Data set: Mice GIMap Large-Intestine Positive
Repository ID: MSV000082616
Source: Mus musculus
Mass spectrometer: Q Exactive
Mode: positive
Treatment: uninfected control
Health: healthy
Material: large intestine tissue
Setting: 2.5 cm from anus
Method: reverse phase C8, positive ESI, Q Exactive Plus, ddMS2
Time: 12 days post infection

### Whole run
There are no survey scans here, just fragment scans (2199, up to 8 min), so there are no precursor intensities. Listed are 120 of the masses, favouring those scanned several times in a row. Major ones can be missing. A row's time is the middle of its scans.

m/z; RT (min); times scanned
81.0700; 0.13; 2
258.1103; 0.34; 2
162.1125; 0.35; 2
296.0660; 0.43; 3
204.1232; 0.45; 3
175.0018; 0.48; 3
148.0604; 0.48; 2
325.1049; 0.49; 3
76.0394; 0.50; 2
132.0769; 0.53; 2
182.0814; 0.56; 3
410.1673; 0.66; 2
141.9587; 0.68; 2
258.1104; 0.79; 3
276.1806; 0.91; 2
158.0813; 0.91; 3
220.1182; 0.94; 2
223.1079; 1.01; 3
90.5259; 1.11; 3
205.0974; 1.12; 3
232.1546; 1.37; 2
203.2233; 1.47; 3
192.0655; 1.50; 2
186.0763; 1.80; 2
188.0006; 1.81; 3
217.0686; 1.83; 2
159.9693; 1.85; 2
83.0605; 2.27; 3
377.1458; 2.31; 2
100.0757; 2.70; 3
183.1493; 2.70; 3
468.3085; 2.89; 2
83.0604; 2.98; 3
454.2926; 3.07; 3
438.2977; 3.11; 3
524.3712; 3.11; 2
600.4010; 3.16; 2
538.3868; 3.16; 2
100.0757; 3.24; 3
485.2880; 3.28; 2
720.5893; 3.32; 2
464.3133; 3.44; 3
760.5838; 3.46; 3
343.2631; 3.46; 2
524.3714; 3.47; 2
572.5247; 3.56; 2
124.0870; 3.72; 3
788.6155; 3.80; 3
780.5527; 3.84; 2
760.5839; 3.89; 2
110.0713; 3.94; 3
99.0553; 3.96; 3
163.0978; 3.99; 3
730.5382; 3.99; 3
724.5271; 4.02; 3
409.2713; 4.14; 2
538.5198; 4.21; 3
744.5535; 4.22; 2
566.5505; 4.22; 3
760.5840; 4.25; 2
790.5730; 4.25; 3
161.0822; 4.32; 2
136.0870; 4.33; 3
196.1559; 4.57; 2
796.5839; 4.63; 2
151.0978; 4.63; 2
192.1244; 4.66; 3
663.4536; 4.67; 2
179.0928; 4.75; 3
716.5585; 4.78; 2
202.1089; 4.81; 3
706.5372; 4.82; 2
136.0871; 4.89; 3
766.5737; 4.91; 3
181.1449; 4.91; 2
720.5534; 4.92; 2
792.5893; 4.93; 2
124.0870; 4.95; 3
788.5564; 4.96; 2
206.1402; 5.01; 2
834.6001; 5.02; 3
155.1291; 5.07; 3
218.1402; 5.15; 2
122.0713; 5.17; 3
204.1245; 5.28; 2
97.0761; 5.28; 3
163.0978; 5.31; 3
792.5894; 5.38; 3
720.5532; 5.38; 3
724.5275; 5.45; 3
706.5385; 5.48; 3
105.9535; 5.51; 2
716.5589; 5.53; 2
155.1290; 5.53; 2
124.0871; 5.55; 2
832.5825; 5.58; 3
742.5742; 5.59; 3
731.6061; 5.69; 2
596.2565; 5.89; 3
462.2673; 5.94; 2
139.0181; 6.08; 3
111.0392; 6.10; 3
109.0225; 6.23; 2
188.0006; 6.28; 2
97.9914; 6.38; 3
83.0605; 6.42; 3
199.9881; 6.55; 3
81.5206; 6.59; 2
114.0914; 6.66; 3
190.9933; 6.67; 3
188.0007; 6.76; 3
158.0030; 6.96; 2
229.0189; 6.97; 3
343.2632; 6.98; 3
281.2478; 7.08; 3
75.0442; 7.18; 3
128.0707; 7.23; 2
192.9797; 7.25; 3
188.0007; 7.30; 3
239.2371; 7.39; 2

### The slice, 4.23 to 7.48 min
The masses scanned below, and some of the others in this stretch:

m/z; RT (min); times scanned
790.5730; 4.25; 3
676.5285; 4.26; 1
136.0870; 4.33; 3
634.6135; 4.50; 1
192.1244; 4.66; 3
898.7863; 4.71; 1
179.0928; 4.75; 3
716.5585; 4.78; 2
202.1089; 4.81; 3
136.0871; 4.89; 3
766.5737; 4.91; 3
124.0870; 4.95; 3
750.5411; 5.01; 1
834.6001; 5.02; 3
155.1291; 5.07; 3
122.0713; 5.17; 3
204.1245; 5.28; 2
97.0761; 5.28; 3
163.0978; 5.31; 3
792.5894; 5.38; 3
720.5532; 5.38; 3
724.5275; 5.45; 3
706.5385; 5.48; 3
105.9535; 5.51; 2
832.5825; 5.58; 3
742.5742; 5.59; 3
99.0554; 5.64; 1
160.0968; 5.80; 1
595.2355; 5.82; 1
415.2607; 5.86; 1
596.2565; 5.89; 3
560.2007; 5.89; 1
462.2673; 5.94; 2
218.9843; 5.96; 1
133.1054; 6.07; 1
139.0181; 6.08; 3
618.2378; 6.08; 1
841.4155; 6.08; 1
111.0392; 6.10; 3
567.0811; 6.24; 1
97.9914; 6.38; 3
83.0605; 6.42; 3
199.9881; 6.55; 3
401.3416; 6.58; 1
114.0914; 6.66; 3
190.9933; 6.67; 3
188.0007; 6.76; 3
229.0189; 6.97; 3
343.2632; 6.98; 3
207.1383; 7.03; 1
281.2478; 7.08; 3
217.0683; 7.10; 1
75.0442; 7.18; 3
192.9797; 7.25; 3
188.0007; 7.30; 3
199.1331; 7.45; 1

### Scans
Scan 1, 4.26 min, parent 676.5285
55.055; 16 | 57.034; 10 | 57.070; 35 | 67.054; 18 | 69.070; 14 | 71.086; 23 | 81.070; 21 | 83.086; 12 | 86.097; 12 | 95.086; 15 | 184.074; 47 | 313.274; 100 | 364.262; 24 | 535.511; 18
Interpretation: The ion is C37H75NO7P+. Estimated probability 0.98. Class: Glycerophospholipids.
Annotated peaks: 55.055 = C4H7+; 57.034 = C3H5O+; 57.070 = C4H9+; 67.054 = C5H7+; 69.070 = C5H9+; 71.086 = C5H11+; 81.070 = C6H9+; 83.086 = C6H11+; 86.097 = C5H12N+; 95.086 = C7H11+; 184.074 = C5H15NO4P+; 313.274 = C19H37O3+; 364.262 = C18H39NO4P+; 535.511 = C35H67O3+ (loss of C2H8NO4P)

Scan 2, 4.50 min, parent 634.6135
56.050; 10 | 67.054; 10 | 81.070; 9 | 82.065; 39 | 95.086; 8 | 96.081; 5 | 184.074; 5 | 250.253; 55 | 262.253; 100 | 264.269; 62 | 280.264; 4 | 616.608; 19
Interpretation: Ion C41H80NO3+, likely [M+H]+ of C41H79NO3; structure open. Estimated probability 0.99.
Annotated peaks: 56.050 = C3H6N+; 67.054 = C5H7+; 81.070 = C6H9+; 82.065 = C5H8N+; 95.086 = C7H11+; 96.081 = C6H10N+; 250.253 = C17H32N+; 262.253 = C18H32N+; 264.269 = C18H34N+; 280.264 = C18H34NO+

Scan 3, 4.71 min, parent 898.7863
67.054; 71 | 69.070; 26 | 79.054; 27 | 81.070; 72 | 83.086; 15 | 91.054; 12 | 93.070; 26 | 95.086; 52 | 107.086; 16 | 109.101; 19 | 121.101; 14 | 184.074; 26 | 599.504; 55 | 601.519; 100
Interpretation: The ion is C57H104NO6+. Estimated probability 1.00. Class: Glycerolipids.
Annotated peaks: 67.054 = C5H7+; 69.070 = C5H9+; 79.054 = C6H7+; 81.070 = C6H9+; 83.086 = C6H11+; 91.054 = C7H7+; 93.070 = C7H9+; 95.086 = C7H11+; 107.086 = C8H11+; 109.101 = C8H13+; 121.101 = C9H13+; 599.504 = C39H67O4+; 601.519 = C39H69O4+

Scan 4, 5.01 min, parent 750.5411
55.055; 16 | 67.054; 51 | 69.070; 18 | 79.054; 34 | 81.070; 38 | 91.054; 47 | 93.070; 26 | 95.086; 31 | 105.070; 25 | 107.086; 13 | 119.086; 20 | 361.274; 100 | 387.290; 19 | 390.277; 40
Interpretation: The ion is C41H78NNaO7P+. Estimated probability 0.96. Class: Glycerophospholipids. Another ion of the same compound would help confirm this.
Annotated peaks: 55.055 = C4H7+; 67.054 = C5H7+; 69.070 = C5H9+; 79.054 = C6H7+; 81.070 = C6H9+; 91.054 = C7H7+; 93.070 = C7H9+; 95.086 = C7H11+; 105.070 = C8H9+; 107.086 = C8H11+; 119.086 = C9H11+; 361.274 = C23H37O3+; 387.290 = C25H39O3+

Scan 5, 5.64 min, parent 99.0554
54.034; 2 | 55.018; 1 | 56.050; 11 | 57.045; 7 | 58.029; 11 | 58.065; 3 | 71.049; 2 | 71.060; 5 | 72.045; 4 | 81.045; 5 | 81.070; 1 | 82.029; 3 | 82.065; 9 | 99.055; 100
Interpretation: The ion is C4H7N2O+. Estimated probability 1.00.
Annotated peaks: 54.034 = C3H4N+ (loss of CH3NO); 55.018 = C3H3O+ (loss of CH4N2); 56.050 = C3H6N+ (loss of HNCO); 57.045 = C2H5N2+ (loss of C2H2O); 58.029 = C2H4NO+ (loss of C2H3N); 71.060 = C3H7N2+ (loss of CO); 72.045 = C3H6NO+ (loss of HCN); 81.045 = C4H5N2+ (loss of H2O); 82.029 = C4H4NO+ (loss of NH3); 99.055 = C4H7N2O+ precursor

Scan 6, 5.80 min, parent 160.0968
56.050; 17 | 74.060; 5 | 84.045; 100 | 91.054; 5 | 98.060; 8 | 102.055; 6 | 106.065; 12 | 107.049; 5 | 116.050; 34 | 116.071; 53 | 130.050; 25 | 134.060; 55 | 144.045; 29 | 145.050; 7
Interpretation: The ion is C7H14NO3+. Estimated probability 0.99.
Annotated peaks: 56.050 = C3H6N+ (loss of C4H8O3); 74.060 = C3H8NO+ (loss of C4H6O2); 84.045 = C4H6NO+ (loss of C3H8O2); 98.060 = C5H8NO+ (loss of C2H6O2); 102.055 = C4H8NO2+ (loss of C3H6O); 106.065 = C7H8N+ (loss of 3 H2O); 107.049 = C7H7O+ (loss of 2 H2O + NH3); 116.071 = C5H10NO2+ (loss of C2H4O); 130.050 = C5H8NO3+ (loss of C2H6)

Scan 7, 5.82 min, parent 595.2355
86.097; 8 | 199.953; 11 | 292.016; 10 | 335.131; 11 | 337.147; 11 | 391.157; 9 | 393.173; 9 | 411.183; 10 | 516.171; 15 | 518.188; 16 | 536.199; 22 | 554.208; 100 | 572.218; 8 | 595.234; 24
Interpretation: Low-mass fragments fit 86.097 C5H12N+. No confident formula. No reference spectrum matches.

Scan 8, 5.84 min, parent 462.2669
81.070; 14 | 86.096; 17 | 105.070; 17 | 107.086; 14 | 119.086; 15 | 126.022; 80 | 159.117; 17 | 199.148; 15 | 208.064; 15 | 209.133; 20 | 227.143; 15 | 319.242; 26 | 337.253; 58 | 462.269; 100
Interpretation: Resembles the [M+H-2H2O]+ spectrum of (((7a,12b)-7,12-dihydroxy-24-oxocholan-24-yl)amino)ethanesulfonic acid (CC(CCC(=O)NCCS(=O)(=O)O)C1CCC2C3C(O)CC4CCCCC4(C)C3CC(O)C12C, m/z 464.2829); the precursor differs by -H2. Ion formula C26H40NO4S+. The scaffold is a hypothesis.
Annotated peaks: 81.070 = C6H9+; 105.070 = C8H9+; 107.086 = C8H11+; 119.086 = C9H11+; 126.022 = C2H8NO3S+; 159.117 = C12H15+; 199.148 = C15H19+; 208.064 = C7H14NO4S+; 209.133 = C16H17+; 227.143 = C16H19O+; 319.242 = C24H31+; 337.253 = C24H33O+ (loss of C2H7NO3S); 462.269 = C26H40NO4S+ precursor

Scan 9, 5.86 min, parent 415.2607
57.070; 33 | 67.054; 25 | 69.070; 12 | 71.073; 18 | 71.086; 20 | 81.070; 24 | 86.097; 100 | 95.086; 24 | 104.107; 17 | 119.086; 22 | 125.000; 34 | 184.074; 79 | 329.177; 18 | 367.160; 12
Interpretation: Low-mass fragments fit 119.086 C9H11+, 104.107 C5H14NO+, 95.086 C7H11+, 86.097 C5H12N+, 81.070 C6H9+, 71.086 C5H11+, 69.070 C5H9+, 67.054 C5H7+, 57.070 C4H9+. No confident formula. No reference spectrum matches.

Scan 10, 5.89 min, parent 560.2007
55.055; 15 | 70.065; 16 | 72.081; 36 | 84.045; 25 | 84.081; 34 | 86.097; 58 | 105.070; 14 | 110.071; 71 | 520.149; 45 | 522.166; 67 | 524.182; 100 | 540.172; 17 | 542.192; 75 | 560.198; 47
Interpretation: Best formula C29H24F3N7O2 as [M+H]+; not identified further.
Annotated peaks: 55.055 = C4H7+; 70.065 = C4H8N+; 72.081 = C4H10N+; 84.045 = C4H6NO+; 84.081 = C5H10N+; 86.097 = C5H12N+; 105.070 = C8H9+; 110.071 = C5H8N3+; 524.182 = C29H21F3N7+ (loss of 2 H2O); 542.192 = C29H23F3N7O+ (loss of H2O); 560.198 = C29H25F3N7O2+ precursor

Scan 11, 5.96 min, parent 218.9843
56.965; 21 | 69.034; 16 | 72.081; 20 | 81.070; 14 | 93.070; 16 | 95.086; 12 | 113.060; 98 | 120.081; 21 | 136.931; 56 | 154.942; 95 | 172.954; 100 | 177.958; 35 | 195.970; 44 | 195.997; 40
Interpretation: No confident formula. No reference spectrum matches.

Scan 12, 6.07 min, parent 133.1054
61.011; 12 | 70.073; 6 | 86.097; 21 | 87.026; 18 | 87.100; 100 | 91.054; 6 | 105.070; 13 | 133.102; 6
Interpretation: Ion formula probably C6H14NO2+. What was isolated is the M+1 isotope of that ion.

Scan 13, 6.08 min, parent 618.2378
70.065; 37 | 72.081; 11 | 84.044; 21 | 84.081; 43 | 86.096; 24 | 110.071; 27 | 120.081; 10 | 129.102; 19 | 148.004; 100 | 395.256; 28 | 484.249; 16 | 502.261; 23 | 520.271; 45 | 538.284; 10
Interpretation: Ion C26H45NNaO10S2+, likely [M+Na]+ of C26H45NO10S2; structure open. Estimated probability 0.95. Class: Steroids and steroid derivatives.
Candidates for C26H45NO10S2 [M+Na]+, with the chance of each: 3-Sulfocholyltaurine, CC(CCC(=O)NCCS(=O)(=O)O)C1CCC2C3C(O)CC4CC(OS(=O)(=O)O)CCC4(C)C3CC(O)C12C 8%; CC(CCC(=O)NCCS(=O)(=O)O)C1CCC2C3C(OS(=O)(=O)O)C(O)C4CC(O)CCC4(C)C3CCC12C 3%; other 89%
Annotated peaks: 70.065 = C4H8N+; 72.081 = C4H10N+; 84.044 = C4H6NO+; 84.081 = C5H10N+; 86.096 = C5H12N+; 120.081 = C8H10N+; 148.004 = C2H7NNaO3S+; 520.271 = C26H43NNaO6S+ (loss of H2O4S)

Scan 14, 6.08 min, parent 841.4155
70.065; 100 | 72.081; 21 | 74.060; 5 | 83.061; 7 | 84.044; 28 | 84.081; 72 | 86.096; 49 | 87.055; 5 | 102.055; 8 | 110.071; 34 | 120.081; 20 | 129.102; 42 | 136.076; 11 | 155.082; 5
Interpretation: Low-mass fragments fit 136.076 C8H10NO+, 129.102 C6H13N2O+, 120.081 C8H10N+, 110.071 C5H8N3+, 102.055 C4H8NO2+, 86.096 C5H12N+, 84.081 C5H10N+, 84.044 C4H6NO+, 83.061 C4H7N2+, 72.081 C4H10N+, 70.065 C4H8N+. No confident formula. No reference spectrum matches.

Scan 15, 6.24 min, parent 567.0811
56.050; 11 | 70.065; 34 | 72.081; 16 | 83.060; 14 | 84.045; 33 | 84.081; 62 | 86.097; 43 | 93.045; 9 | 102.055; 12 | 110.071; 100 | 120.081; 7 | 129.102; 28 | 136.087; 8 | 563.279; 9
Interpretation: Low-mass fragments fit 136.087 C7H10N3+, 129.102 C6H13N2O+, 120.081 C8H10N+, 110.071 C5H8N3+, 102.055 C4H8NO2+, 93.045 C5H5N2+, 86.097 C5H12N+, 84.081 C5H10N+, 84.045 C4H6NO+, 83.060 C4H7N2+, 72.081 C4H10N+, 70.065 C4H8N+, 56.050 C3H6N+. No confident formula. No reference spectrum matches.

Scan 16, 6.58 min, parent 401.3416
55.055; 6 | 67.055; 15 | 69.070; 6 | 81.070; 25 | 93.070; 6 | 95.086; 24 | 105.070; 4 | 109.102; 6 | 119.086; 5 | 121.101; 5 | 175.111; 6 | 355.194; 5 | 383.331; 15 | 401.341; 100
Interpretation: C27H44O2, [M+H]+: 7-Oxocholesterol or an isomer (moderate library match). CC(C)CCCC(C)C1CCC2C3C(=O)C=C4CC(O)CCC4(C)C3CCC12C. Class: Lipids and lipid-like molecules / Steroids and steroid derivatives.
Annotated peaks: 55.055 = C4H7+; 67.055 = C5H7+; 69.070 = C5H9+; 81.070 = C6H9+; 93.070 = C7H9+; 95.086 = C7H11+; 105.070 = C8H9+; 109.102 = C8H13+; 119.086 = C9H11+; 121.101 = C9H13+; 175.111 = C12H15O+; 383.331 = C27H43O+ (loss of H2O); 401.341 = C27H45O2+ precursor

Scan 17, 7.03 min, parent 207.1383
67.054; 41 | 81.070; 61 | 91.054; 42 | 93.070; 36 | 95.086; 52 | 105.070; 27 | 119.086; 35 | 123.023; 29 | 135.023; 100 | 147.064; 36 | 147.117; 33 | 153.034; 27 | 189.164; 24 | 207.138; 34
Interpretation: The ion is C13H19O2+. Estimated probability 0.99.
Annotated peaks: 67.054 = C5H7+ (loss of C8H12O2); 81.070 = C6H9+ (loss of C7H10O2); 91.054 = C7H7+ (loss of C6H12O2); 93.070 = C7H9+ (loss of C6H10O2); 95.086 = C7H11+ (loss of C6H8O2); 105.070 = C8H9+ (loss of C5H10O2); 119.086 = C9H11+ (loss of C4H8O2); 147.117 = C11H15+ (loss of C2H4O2); 207.138 = C13H19O2+ precursor

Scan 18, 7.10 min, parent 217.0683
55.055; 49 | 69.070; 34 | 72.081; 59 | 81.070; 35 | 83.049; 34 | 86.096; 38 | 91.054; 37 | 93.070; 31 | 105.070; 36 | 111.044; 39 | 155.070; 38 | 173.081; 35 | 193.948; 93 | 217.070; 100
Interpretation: Low-mass fragments fit 105.070 C8H9+, 93.070 C7H9+, 91.054 C7H7+, 55.055 C4H7+. No confident formula. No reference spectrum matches.

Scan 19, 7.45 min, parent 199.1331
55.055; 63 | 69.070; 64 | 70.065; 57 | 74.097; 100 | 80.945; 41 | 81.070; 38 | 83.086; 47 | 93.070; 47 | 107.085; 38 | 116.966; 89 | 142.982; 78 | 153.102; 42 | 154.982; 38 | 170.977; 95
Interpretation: Low-mass fragments fit 107.085 C8H11+, 93.070 C7H9+, 83.086 C6H11+, 81.070 C6H9+, 74.097 C4H12N+, 69.070 C5H9+, 55.055 C4H7+. No confident formula. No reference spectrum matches.

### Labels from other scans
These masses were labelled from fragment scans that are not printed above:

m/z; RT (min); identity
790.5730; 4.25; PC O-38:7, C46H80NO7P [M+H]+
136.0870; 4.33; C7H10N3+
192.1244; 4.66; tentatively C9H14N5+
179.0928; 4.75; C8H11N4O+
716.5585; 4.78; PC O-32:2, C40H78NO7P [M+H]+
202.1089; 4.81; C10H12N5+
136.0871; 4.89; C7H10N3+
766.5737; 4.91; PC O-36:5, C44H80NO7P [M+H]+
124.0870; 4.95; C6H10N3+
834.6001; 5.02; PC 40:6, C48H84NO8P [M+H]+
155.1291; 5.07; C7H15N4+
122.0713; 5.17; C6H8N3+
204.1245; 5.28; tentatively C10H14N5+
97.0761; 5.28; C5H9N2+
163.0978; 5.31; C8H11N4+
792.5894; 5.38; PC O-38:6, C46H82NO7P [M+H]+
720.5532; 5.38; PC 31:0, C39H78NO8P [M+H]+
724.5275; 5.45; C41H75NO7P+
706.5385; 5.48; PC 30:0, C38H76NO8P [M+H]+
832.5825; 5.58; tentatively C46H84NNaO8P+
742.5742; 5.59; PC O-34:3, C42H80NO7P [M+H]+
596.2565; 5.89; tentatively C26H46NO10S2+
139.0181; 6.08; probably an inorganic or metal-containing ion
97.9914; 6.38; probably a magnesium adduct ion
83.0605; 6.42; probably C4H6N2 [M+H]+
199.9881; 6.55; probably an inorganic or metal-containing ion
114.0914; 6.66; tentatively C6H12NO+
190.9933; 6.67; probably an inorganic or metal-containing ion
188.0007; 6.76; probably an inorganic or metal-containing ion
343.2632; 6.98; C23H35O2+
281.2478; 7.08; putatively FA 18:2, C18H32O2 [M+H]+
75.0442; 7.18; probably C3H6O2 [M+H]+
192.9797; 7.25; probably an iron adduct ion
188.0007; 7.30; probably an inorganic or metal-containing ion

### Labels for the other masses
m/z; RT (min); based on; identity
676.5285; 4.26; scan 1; C37H75NO7P+
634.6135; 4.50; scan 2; probably C41H79NO3 [M+H]+
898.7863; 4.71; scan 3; C57H104NO6+
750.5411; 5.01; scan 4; probably C41H78NNaO7P+
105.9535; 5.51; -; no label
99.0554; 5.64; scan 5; C4H7N2O+
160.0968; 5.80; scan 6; C7H14NO3+
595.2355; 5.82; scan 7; no label
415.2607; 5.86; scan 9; no label
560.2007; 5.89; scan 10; probably C29H24F3N7O2 [M+H]+
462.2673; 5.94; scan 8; C26H40NO4S+
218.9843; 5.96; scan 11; no label
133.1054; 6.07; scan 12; perhaps an isotope peak of C6H14NO2+
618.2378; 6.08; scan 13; probably C26H45NO10S2 [M+Na]+
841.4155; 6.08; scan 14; no label
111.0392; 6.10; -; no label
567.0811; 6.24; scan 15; no label
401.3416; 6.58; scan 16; tentatively 7-Oxocholesterol or an isomer, C27H44O2 [M+H]+
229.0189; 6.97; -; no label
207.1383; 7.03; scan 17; C13H19O2+
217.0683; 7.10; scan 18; no label
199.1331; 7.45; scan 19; no label